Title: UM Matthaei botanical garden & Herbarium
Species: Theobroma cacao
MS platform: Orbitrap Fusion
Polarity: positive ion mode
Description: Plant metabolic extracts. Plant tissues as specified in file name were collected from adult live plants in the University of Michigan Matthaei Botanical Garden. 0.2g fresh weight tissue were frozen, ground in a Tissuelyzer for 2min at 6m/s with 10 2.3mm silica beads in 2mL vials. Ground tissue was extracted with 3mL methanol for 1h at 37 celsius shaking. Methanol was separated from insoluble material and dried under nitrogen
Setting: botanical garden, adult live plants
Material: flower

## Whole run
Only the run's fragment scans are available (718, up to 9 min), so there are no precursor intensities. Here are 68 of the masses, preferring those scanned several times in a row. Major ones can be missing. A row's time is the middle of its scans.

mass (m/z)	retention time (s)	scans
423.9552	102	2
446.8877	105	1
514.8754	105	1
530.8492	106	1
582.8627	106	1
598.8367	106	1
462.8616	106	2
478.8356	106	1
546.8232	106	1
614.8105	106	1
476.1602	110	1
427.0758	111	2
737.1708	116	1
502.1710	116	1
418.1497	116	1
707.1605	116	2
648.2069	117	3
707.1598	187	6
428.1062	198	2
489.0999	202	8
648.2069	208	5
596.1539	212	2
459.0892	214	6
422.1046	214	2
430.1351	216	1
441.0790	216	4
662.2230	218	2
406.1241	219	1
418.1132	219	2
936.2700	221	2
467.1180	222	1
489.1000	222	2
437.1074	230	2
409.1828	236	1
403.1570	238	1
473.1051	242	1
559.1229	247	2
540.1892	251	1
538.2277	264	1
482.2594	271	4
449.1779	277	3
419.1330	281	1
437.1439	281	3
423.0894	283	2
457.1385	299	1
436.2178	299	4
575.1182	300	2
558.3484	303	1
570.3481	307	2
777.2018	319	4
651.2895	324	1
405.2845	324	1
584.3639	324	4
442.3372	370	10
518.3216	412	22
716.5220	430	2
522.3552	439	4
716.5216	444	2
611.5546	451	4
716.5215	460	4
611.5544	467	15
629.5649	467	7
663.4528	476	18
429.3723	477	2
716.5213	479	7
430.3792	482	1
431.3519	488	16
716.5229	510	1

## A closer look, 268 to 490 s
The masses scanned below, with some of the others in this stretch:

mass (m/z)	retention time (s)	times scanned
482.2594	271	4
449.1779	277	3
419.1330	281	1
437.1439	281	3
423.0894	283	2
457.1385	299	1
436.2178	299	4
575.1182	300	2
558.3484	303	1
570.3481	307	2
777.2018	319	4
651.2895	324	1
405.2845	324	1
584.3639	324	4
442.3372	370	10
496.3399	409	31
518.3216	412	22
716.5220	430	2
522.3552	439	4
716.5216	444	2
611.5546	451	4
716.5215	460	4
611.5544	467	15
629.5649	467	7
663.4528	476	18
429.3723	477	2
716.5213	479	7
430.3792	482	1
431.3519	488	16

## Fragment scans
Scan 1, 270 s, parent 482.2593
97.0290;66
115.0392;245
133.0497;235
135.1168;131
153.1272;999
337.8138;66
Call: C21H40NO11+; most likely C21H36O11 as [M+NH4]+. No structure assigned. (p = 0.97).
Peak formulas, by exact mass: 97.0290 = C5H5O2+ | 115.0392 = C5H7O3+ | 133.0497 = C5H9O4+ | 135.1168 = C10H15+ | 153.1272 = C10H17O+

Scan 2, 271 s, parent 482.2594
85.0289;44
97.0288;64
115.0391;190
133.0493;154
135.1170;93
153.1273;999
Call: C21H40NO11+; most likely C21H36O11 as [M+NH4]+. No structure assigned. (p = 0.97).
Peak formulas, by exact mass: 85.0289 = C4H5O2+ | 97.0288 = C5H5O2+ | 115.0391 = C5H7O3+ | 133.0493 = C5H9O4+ | 135.1170 = C10H15+ | 153.1273 = C10H17O+
Structure candidates for C21H36O11 [M+NH4]+, most likely first: 0.13 C=CC1(C)CCC(C(C)(C)OC2OC(COC3OCC(O)(CO)C3O)C(O)C(O)C2O)O1 | 0.04 CC1(C)C2CCC(O)(COC3OC(COC4OCC(O)(CO)C4O)C(O)C(O)C3O)C1C2 | 0.04 CC1(C)OC2(C)CCC1CC2OC1OC(COC2OCC(O)(CO)C2O)C(O)C(O)C1O | 0.04 Linalool oxide D 3-[apiosyl-(1->6)-glucoside], C=CC1(C)CCC(OC2OC(COC3OCC(O)(CO)C3O)C(O)C(O)C2O)C(C)(C)O1 | 0.75 other

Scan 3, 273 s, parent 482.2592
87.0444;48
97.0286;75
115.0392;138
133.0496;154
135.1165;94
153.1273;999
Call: C21H40NO11+; most likely C21H36O11 as [M+NH4]+. No structure assigned. (p = 0.97).
Peak formulas, by exact mass: 87.0444 = C4H7O2+ | 97.0286 = C5H5O2+ | 115.0392 = C5H7O3+ | 133.0496 = C5H9O4+ | 135.1165 = C10H15+ | 153.1273 = C10H17O+
Structure candidates for C21H36O11 [M+NH4]+, most likely first: 0.13 C=CC1(C)CCC(C(C)(C)OC2OC(COC3OCC(O)(CO)C3O)C(O)C(O)C2O)O1 | 0.04 CC1(C)C2CCC(O)(COC3OC(COC4OCC(O)(CO)C4O)C(O)C(O)C3O)C1C2 | 0.04 CC1(C)OC2(C)CCC1CC2OC1OC(COC2OCC(O)(CO)C2O)C(O)C(O)C1O | 0.04 Linalool oxide D 3-[apiosyl-(1->6)-glucoside], C=CC1(C)CCC(OC2OC(COC3OCC(O)(CO)C3O)C(O)C(O)C2O)C(C)(C)O1 | 0.75 other

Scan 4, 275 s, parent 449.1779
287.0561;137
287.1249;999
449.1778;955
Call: C21H30NaO9+; most likely C21H30O9 as [M+Na]+. No structure assigned. (p = 0.98).
Peak formulas, by exact mass: 287.1249 = C15H20NaO4+ loss of C6H10O5 | 449.1778 = C21H30NaO9+ (precursor)

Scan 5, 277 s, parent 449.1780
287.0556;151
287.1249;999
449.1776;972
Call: C21H30NaO9+; most likely C21H30O9 as [M+Na]+. No structure assigned. (p = 0.98).
Peak formulas, by exact mass: 287.1249 = C15H20NaO4+ loss of C6H10O5 | 449.1776 = C21H30NaO9+ (precursor)

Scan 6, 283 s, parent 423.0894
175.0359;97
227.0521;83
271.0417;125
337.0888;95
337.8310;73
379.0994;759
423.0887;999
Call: C17H20NaO11+; most likely C17H20O11 as [M+Na]+. No structure assigned. (p = 0.99). Class: Organooxygen compounds.
Peak formulas, by exact mass: 175.0359 = C8H8NaO3+ | 227.0521 = C8H12NaO6+ loss of C9H8O5 | 271.0417 = C9H12NaO8+ loss of C8H8O3 | 337.0888 = C14H18NaO8+ loss of C3H2O3 | 379.0994 = C16H20NaO9+ loss of CO2 | 423.0887 = C17H20NaO11+ (precursor)
Structure candidates for C17H20O11 [M+Na]+, most likely first: 0.21 COC(=O)c1ccccc1OC1OC(COC(=O)CC(=O)O)C(O)C(O)C1O (in silico) | 0.79 other

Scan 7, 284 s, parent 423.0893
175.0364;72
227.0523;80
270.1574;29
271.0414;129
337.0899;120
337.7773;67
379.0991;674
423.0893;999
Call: C17H20NaO11+; most likely C17H20O11 as [M+Na]+. No structure assigned. (p = 0.98).
Peak formulas, by exact mass: 175.0364 = C8H8NaO3+ | 227.0523 = C8H12NaO6+ loss of C9H8O5 | 271.0414 = C9H12NaO8+ loss of C8H8O3 | 337.0899 = C14H18NaO8+ loss of C3H2O3 | 379.0991 = C16H20NaO9+ loss of CO2 | 423.0893 = C17H20NaO11+ (precursor)
Structure candidates for C17H20O11 [M+Na]+, most likely first: 0.21 COC(=O)c1ccccc1OC1OC(COC(=O)CC(=O)O)C(O)C(O)C1O (in silico) | 0.79 other

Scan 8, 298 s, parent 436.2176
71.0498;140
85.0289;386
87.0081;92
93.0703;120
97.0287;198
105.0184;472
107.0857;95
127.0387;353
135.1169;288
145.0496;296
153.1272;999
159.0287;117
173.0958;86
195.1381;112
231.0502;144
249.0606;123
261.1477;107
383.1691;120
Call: C19H34NO10+; most likely C19H30O10 as [M+NH4]+. No structure assigned. (p = 0.99).
Peak formulas, by exact mass: 71.0498 = C4H7O+ | 85.0289 = C4H5O2+ | 87.0081 = C3H3O3+ | 93.0703 = C7H9+ | 97.0287 = C5H5O2+ | 105.0184 = C3H5O4+ | 107.0857 = C8H11+ | 127.0387 = C6H7O3+ | 135.1169 = C10H15+ | 145.0496 = C6H9O4+ | 153.1272 = C10H17O+ | 159.0287 = C6H7O5+ | 173.0958 = C12H13O+ | 195.1381 = C12H19O2+ | 231.0502 = C9H11O7+ | 249.0606 = C9H13O8+ loss of C10H21NO2 | 261.1477 = C16H21O3+ | 383.1691 = C19H27O8+ loss of 2 H2O + NH3

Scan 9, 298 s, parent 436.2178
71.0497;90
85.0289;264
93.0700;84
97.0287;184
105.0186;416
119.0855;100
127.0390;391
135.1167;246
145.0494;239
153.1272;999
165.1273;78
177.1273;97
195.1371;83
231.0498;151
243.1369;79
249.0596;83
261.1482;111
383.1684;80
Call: C19H34NO10+; most likely C19H30O10 as [M+NH4]+. No structure assigned. (p = 0.99).
Peak formulas, by exact mass: 71.0497 = C4H7O+ | 85.0289 = C4H5O2+ | 93.0700 = C7H9+ | 97.0287 = C5H5O2+ | 105.0186 = C3H5O4+ | 119.0855 = C9H11+ | 127.0390 = C6H7O3+ | 135.1167 = C10H15+ | 145.0494 = C6H9O4+ | 153.1272 = C10H17O+ | 165.1273 = C11H17O+ | 177.1273 = C12H17O+ | 195.1371 = C12H19O2+ | 231.0498 = C9H11O7+ | 249.0596 = C9H13O8+ loss of C10H21NO2 | 261.1482 = C16H21O3+

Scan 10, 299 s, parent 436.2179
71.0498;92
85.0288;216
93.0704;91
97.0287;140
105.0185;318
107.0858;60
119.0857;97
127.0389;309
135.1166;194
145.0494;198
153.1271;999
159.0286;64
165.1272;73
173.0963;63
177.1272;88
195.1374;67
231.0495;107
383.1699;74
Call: C19H34NO10+; most likely C19H30O10 as [M+NH4]+. No structure assigned. (p = 0.98).
Peak formulas, by exact mass: 71.0498 = C4H7O+ | 85.0288 = C4H5O2+ | 93.0704 = C7H9+ | 97.0287 = C5H5O2+ | 105.0185 = C3H5O4+ | 107.0858 = C8H11+ | 119.0857 = C9H11+ | 127.0389 = C6H7O3+ | 135.1166 = C10H15+ | 145.0494 = C6H9O4+ | 153.1271 = C10H17O+ | 159.0286 = C6H7O5+ | 165.1272 = C11H17O+ | 173.0963 = C12H13O+ | 177.1272 = C12H17O+ | 195.1374 = C12H19O2+ | 231.0495 = C9H11O7+ | 383.1699 = C19H27O8+ loss of 2 H2O + NH3

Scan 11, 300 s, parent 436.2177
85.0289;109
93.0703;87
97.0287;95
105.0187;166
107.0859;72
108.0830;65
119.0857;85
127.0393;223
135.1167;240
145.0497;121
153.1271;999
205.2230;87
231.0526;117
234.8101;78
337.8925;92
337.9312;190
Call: C19H34NO10+; most likely C19H30O10 as [M+NH4]+. No structure assigned. (p = 0.94).
Peak formulas, by exact mass: 85.0289 = C4H5O2+ | 93.0703 = C7H9+ | 97.0287 = C5H5O2+ | 105.0187 = C3H5O4+ | 107.0859 = C8H11+ | 119.0857 = C9H11+ | 127.0393 = C6H7O3+ | 135.1167 = C10H15+ | 145.0497 = C6H9O4+ | 153.1271 = C10H17O+ | 231.0526 = C12H9NO4+•

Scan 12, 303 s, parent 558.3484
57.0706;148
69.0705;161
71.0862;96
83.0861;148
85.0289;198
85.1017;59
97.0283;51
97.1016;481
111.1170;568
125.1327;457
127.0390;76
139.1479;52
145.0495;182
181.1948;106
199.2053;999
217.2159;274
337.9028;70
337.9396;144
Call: C25H52NO12+; most likely C25H48O12 as [M+NH4]+. No structure assigned. (p = 0.99).
Peak formulas, by exact mass: 57.0706 = C4H9+ | 69.0705 = C5H9+ | 71.0862 = C5H11+ | 83.0861 = C6H11+ | 85.0289 = C4H5O2+ | 85.1017 = C6H13+ | 97.0283 = C5H5O2+ | 97.1016 = C7H13+ | 111.1170 = C8H15+ | 125.1327 = C9H17+ | 127.0390 = C6H7O3+ | 139.1479 = C10H19+ | 145.0495 = C6H9O4+ | 181.1948 = C13H25+ | 199.2053 = C13H27O+ | 217.2159 = C13H29O2+
Structure candidates for C25H48O12 [M+NH4]+, most likely first: 0.11 CCCCCCCCCCC(COC1OC(CO)C(O)C(O)C1O)COC1OC(CO)C(O)C(O)C1O | 0.89 other

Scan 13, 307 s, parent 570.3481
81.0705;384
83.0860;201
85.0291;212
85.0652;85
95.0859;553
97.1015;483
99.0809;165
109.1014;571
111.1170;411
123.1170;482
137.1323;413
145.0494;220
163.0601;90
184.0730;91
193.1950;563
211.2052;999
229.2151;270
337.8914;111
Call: C26H52NO12+; most likely C26H48O12 as [M+NH4]+. No structure assigned. (p = 0.99).
Peak formulas, by exact mass: 81.0705 = C6H9+ | 83.0860 = C6H11+ | 85.0291 = C4H5O2+ | 85.0652 = C5H9O+ | 95.0859 = C7H11+ | 97.1015 = C7H13+ | 99.0809 = C6H11O+ | 109.1014 = C8H13+ | 111.1170 = C8H15+ | 123.1170 = C9H15+ | 137.1323 = C10H17+ | 145.0494 = C6H9O4+ | 163.0601 = C6H11O5+ | 193.1950 = C14H25+ | 211.2052 = C14H27O+

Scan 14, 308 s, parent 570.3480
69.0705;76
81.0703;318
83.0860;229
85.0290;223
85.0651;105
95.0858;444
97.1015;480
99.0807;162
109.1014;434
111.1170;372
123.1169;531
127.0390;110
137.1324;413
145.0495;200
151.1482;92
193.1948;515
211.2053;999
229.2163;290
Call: C26H52NO12+; most likely C26H48O12 as [M+NH4]+. No structure assigned. (p = 0.99).
Peak formulas, by exact mass: 69.0705 = C5H9+ | 81.0703 = C6H9+ | 83.0860 = C6H11+ | 85.0290 = C4H5O2+ | 85.0651 = C5H9O+ | 95.0858 = C7H11+ | 97.1015 = C7H13+ | 99.0807 = C6H11O+ | 109.1014 = C8H13+ | 111.1170 = C8H15+ | 123.1169 = C9H15+ | 127.0390 = C6H7O3+ | 137.1324 = C10H17+ | 145.0495 = C6H9O4+ | 151.1482 = C11H19+ | 193.1948 = C14H25+ | 211.2053 = C14H27O+ | 229.2163 = C14H29O2+

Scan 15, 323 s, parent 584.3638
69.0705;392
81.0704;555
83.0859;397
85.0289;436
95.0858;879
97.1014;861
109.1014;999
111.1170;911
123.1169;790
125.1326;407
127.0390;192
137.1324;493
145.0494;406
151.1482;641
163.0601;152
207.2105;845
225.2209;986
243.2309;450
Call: C27H54NO12+; most likely C27H50O12 as [M+NH4]+. No structure assigned. (p = 0.98).
Peak formulas, by exact mass: 69.0705 = C5H9+ | 81.0704 = C6H9+ | 83.0859 = C6H11+ | 85.0289 = C4H5O2+ | 95.0858 = C7H11+ | 97.1014 = C7H13+ | 109.1014 = C8H13+ | 111.1170 = C8H15+ | 123.1169 = C9H15+ | 125.1326 = C9H17+ | 127.0390 = C6H7O3+ | 137.1324 = C10H17+ | 145.0494 = C6H9O4+ | 151.1482 = C11H19+ | 163.0601 = C6H11O5+ | 207.2105 = C15H27+ | 225.2209 = C15H29O+ | 243.2309 = C15H31O2+

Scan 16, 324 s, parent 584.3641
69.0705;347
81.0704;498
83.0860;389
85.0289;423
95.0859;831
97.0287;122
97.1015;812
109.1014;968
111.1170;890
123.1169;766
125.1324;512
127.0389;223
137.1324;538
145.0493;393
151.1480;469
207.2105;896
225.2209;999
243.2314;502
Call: C27H54NO12+; most likely C27H50O12 as [M+NH4]+. No structure assigned. (p = 0.98).
Peak formulas, by exact mass: 69.0705 = C5H9+ | 81.0704 = C6H9+ | 83.0860 = C6H11+ | 85.0289 = C4H5O2+ | 95.0859 = C7H11+ | 97.0287 = C5H5O2+ | 97.1015 = C7H13+ | 109.1014 = C8H13+ | 111.1170 = C8H15+ | 123.1169 = C9H15+ | 125.1324 = C9H17+ | 127.0389 = C6H7O3+ | 137.1324 = C10H17+ | 145.0493 = C6H9O4+ | 151.1480 = C11H19+ | 207.2105 = C15H27+ | 225.2209 = C15H29O+ | 243.2314 = C15H31O2+

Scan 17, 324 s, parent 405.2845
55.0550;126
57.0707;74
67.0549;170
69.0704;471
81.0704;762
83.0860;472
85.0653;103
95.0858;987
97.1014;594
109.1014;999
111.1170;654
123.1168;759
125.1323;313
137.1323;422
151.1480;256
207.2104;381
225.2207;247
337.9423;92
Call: Best ion formula, uncertain: C21H41O7+. (p = 0.57).
Peak formulas, by exact mass: 55.0550 = C4H7+ | 57.0707 = C4H9+ | 67.0549 = C5H7+ | 69.0704 = C5H9+ | 81.0704 = C6H9+ | 83.0860 = C6H11+ | 85.0653 = C5H9O+ | 95.0858 = C7H11+ | 97.1014 = C7H13+ | 109.1014 = C8H13+ | 111.1170 = C8H15+ | 123.1168 = C9H15+ | 125.1323 = C9H17+ | 137.1323 = C10H17+ | 151.1480 = C11H19+ | 207.2104 = C15H27+ loss of C6H14O7 | 225.2207 = C15H29O+ loss of C6H12O6

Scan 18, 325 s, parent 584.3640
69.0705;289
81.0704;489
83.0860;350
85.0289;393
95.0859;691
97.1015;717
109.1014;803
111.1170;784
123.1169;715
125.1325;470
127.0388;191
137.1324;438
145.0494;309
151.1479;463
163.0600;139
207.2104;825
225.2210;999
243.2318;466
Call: C27H54NO12+; most likely C27H50O12 as [M+NH4]+. No structure assigned. (p = 0.98).
Peak formulas, by exact mass: 69.0705 = C5H9+ | 81.0704 = C6H9+ | 83.0860 = C6H11+ | 85.0289 = C4H5O2+ | 95.0859 = C7H11+ | 97.1015 = C7H13+ | 109.1014 = C8H13+ | 111.1170 = C8H15+ | 123.1169 = C9H15+ | 125.1325 = C9H17+ | 127.0388 = C6H7O3+ | 137.1324 = C10H17+ | 145.0494 = C6H9O4+ | 151.1479 = C11H19+ | 163.0600 = C6H11O5+ | 207.2104 = C15H27+ | 225.2210 = C15H29O+ | 243.2318 = C15H31O2+

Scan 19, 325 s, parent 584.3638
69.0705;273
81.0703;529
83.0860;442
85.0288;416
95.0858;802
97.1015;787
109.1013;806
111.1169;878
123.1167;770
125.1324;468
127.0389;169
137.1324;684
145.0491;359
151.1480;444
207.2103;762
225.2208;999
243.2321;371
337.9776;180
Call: C27H54NO12+; most likely C27H50O12 as [M+NH4]+. No structure assigned. (p = 0.98).
Peak formulas, by exact mass: 69.0705 = C5H9+ | 81.0703 = C6H9+ | 83.0860 = C6H11+ | 85.0288 = C4H5O2+ | 95.0858 = C7H11+ | 97.1015 = C7H13+ | 109.1013 = C8H13+ | 111.1169 = C8H15+ | 123.1167 = C9H15+ | 125.1324 = C9H17+ | 127.0389 = C6H7O3+ | 137.1324 = C10H17+ | 145.0491 = C6H9O4+ | 151.1480 = C11H19+ | 207.2103 = C15H27+ | 225.2208 = C15H29O+ | 243.2321 = C15H31O2+

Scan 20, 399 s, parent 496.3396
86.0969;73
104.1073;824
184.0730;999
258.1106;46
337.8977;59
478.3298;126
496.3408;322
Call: [M+H]+ of LPC 16:0, C24H50NO7P (rule-based lipid annotation).
Peak formulas, by exact mass: 86.0969 = C5H12N+ | 104.1073 = C5H14NO+ | 184.0730 = C5H15NO4P+ | 258.1106 = C8H21NO6P+ | 478.3298 = C24H49NO6P+ loss of H2O | 496.3408 = C24H51NO7P+ (precursor)

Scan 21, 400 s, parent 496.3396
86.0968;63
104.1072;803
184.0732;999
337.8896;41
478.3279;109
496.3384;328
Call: lysophosphatidylcholine; LPC 16:0; C24H50NO7P; [M+H]+.
Peak formulas, by exact mass: 86.0968 = C5H12N+ | 104.1072 = C5H14NO+ | 184.0732 = C5H15NO4P+ | 478.3279 = C24H49NO6P+ loss of H2O | 496.3384 = C24H51NO7P+ (precursor)

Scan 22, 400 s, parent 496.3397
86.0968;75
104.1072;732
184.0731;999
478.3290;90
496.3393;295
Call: Fragments are those of a lysophosphatidylcholine. Mass fits LPC 16:0, C24H50NO7P, as [M+H]+. Branching and the place of the chain on the backbone are not determined.
Peak formulas, by exact mass: 86.0968 = C5H12N+ | 104.1072 = C5H14NO+ | 184.0731 = C5H15NO4P+ | 478.3290 = C24H49NO6P+ loss of H2O | 496.3393 = C24H51NO7P+ (precursor)

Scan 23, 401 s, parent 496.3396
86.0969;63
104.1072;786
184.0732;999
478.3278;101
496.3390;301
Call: Fragments are those of a lysophosphatidylcholine. Mass fits LPC 16:0, C24H50NO7P, as [M+H]+.
Peak formulas, by exact mass: 86.0969 = C5H12N+ | 104.1072 = C5H14NO+ | 184.0732 = C5H15NO4P+ | 478.3278 = C24H49NO6P+ loss of H2O | 496.3390 = C24H51NO7P+ (precursor)

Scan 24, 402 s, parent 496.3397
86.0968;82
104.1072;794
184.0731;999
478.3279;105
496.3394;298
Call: lysophosphatidylcholine; LPC 16:0; C24H50NO7P; [M+H]+.
Peak formulas, by exact mass: 86.0968 = C5H12N+ | 104.1072 = C5H14NO+ | 184.0731 = C5H15NO4P+ | 478.3279 = C24H49NO6P+ loss of H2O | 496.3394 = C24H51NO7P+ (precursor)

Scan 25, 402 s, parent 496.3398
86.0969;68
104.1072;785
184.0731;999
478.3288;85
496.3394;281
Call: LPC 16:0, C24H50NO7P, [M+H]+; lysophosphatidylcholine by its class-specific fragments.
Peak formulas, by exact mass: 86.0969 = C5H12N+ | 104.1072 = C5H14NO+ | 184.0731 = C5H15NO4P+ | 478.3288 = C24H49NO6P+ loss of H2O | 496.3394 = C24H51NO7P+ (precursor)

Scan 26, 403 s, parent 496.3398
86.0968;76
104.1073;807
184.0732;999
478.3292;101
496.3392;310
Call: Lipid: LPC 16:0 (C24H50NO7P, [M+H]+). Branching and the place of the chain on the backbone are not determined.
Peak formulas, by exact mass: 86.0968 = C5H12N+ | 104.1073 = C5H14NO+ | 184.0732 = C5H15NO4P+ | 478.3292 = C24H49NO6P+ loss of H2O | 496.3392 = C24H51NO7P+ (precursor)

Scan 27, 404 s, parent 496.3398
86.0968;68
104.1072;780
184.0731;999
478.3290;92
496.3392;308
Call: Fragments are those of a lysophosphatidylcholine. Mass fits LPC 16:0, C24H50NO7P, as [M+H]+. Branching and the place of the chain on the backbone are not determined.
Peak formulas, by exact mass: 86.0968 = C5H12N+ | 104.1072 = C5H14NO+ | 184.0731 = C5H15NO4P+ | 478.3290 = C24H49NO6P+ loss of H2O | 496.3392 = C24H51NO7P+ (precursor)

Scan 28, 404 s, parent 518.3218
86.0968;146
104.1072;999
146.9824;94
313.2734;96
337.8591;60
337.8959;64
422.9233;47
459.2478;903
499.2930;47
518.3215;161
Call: Lipid LPC 16:0 (C24H50NO7P, [M+Na]+), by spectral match.
Peak formulas, by exact mass: 86.0968 = C5H12N+ | 104.1072 = C5H14NO+ | 146.9824 = C2H5NaO4P+ | 313.2734 = C19H37O3+ | 459.2478 = C21H41NaO7P+ loss of C3H9N | 518.3215 = C24H50NNaO7P+ (precursor)

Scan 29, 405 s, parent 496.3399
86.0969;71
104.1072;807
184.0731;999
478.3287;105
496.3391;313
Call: LPC 16:0, C24H50NO7P, [M+H]+; lysophosphatidylcholine by its class-specific fragments. The spectrum gives chain length, not branching or attachment site.
Peak formulas, by exact mass: 86.0969 = C5H12N+ | 104.1072 = C5H14NO+ | 184.0731 = C5H15NO4P+ | 478.3287 = C24H49NO6P+ loss of H2O | 496.3391 = C24H51NO7P+ (precursor)

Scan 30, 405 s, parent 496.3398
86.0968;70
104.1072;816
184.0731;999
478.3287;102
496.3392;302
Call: Lipid: LPC 16:0 (C24H50NO7P, [M+H]+). Branching and the place of the chain on the backbone are not determined.
Peak formulas, by exact mass: 86.0968 = C5H12N+ | 104.1072 = C5H14NO+ | 184.0731 = C5H15NO4P+ | 478.3287 = C24H49NO6P+ loss of H2O | 496.3392 = C24H51NO7P+ (precursor)

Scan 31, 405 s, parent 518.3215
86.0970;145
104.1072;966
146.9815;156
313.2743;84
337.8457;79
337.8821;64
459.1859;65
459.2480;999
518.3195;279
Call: LPC 16:0, C24H50NO7P, [M+Na]+ (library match).
Peak formulas, by exact mass: 86.0970 = C5H12N+ | 104.1072 = C5H14NO+ | 146.9815 = C2H5NaO4P+ | 313.2743 = C19H37O3+ | 459.2480 = C21H41NaO7P+ loss of C3H9N | 518.3195 = C24H50NNaO7P+ (precursor)

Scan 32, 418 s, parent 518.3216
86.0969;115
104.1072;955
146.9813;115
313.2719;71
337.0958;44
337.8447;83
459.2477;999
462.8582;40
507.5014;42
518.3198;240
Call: LPC 16:0, C24H50NO7P, [M+Na]+ (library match).
Peak formulas, by exact mass: 86.0969 = C5H12N+ | 104.1072 = C5H14NO+ | 146.9813 = C2H5NaO4P+ | 459.2477 = C21H41NaO7P+ loss of C3H9N | 518.3198 = C24H50NNaO7P+ (precursor)

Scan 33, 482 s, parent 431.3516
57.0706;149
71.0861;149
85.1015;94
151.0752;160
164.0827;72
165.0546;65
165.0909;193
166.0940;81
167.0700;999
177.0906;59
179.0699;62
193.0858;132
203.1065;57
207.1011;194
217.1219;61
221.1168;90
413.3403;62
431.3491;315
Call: The ion is C28H47O3+. (p = 0.99).
Peak formulas, by exact mass: 57.0706 = C4H9+ | 71.0861 = C5H11+ | 85.1015 = C6H13+ | 151.0752 = C9H11O2+ | 165.0546 = C9H9O3+ | 165.0909 = C10H13O2+ | 167.0700 = C9H11O3+ | 177.0906 = C11H13O2+ | 179.0699 = C10H11O3+ | 193.0858 = C11H13O3+ | 203.1065 = C13H15O2+ | 207.1011 = C12H15O3+ | 217.1219 = C14H17O2+ | 221.1168 = C13H17O3+ | 413.3403 = C28H45O2+ loss of H2O | 431.3491 = C28H47O3+ (precursor)

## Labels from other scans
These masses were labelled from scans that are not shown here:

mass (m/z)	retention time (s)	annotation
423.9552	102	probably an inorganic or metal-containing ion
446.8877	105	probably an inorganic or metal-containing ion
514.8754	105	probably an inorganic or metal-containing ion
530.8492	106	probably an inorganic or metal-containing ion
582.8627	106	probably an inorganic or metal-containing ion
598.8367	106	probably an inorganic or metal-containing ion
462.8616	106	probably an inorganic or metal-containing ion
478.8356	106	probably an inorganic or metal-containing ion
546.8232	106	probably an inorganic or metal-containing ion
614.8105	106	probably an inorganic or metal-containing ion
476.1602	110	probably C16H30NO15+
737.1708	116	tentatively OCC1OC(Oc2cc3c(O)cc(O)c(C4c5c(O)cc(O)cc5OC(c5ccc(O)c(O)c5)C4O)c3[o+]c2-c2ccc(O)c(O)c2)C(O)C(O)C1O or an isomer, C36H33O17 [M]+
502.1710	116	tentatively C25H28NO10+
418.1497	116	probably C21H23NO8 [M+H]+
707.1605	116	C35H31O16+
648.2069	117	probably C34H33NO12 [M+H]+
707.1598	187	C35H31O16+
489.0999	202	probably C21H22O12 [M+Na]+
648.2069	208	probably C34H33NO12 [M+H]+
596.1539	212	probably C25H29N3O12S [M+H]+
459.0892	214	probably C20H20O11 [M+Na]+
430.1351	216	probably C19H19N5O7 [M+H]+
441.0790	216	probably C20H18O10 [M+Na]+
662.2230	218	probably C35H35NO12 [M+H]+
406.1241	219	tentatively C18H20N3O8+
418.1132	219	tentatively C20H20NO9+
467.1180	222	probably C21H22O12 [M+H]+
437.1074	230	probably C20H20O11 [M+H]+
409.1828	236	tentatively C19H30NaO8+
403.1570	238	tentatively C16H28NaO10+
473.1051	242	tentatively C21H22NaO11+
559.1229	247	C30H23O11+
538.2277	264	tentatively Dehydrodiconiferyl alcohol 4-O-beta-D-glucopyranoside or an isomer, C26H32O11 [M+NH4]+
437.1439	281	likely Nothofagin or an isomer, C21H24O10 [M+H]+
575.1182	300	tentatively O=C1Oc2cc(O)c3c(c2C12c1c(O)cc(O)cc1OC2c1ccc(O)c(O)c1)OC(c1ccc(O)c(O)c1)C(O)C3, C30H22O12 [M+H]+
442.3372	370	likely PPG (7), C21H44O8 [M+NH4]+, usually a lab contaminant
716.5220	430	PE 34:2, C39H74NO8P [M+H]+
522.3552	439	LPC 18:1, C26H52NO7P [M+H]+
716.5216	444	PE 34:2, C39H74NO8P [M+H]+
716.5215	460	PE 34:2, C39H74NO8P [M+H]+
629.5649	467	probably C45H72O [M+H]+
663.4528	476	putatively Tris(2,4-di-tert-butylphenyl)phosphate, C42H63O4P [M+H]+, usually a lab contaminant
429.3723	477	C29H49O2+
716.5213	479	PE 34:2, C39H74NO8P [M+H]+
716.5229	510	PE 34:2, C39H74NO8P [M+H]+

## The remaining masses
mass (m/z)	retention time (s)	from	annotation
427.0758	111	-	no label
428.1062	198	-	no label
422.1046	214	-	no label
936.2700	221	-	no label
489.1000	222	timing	probably [M+Na]+ of the molecule that gives 467.1180 (C21H22O12)
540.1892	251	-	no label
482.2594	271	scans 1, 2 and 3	probably C21H36O11 [M+NH4]+
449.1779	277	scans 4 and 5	probably C21H30O9 [M+Na]+
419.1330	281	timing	probably [M+H-H2O]+ of the molecule that gives 437.1439 (likely Nothofagin or an isomer)
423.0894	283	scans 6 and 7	probably C17H20O11 [M+Na]+
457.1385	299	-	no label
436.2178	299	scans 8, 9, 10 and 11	probably C19H30O10 [M+NH4]+
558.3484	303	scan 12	probably C25H48O12 [M+NH4]+
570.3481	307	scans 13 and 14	probably C26H48O12 [M+NH4]+
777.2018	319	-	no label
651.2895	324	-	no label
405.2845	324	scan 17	tentatively C21H41O7+
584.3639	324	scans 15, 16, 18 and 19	probably C27H50O12 [M+NH4]+
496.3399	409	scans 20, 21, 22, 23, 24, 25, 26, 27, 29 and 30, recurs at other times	LPC 16:0, C24H50NO7P [M+H]+ (perhaps background, or a peak's tail)
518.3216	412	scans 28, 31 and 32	putatively LPC 16:0, C24H50NO7P [M+Na]+
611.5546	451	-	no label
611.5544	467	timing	probably [M+H-H2O]+ of the molecule that gives 629.5649 (C45H72O)
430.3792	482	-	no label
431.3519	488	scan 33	C28H47O3+

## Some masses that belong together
- At 222 s, 2 masses probably come from one molecule, C21H22O12: 467.1180 [M+H]+ and 489.1000 [M+Na]+.
- At 281 s, 2 masses probably come from one molecule, likely Nothofagin or an isomer (C21H24O10): 437.1439 [M+H]+ and 419.1330 [M+H-H2O]+.
- At 467 s, 2 masses probably come from one molecule, C45H72O: 629.5649 [M+H]+ and 611.5544 [M+H-H2O]+.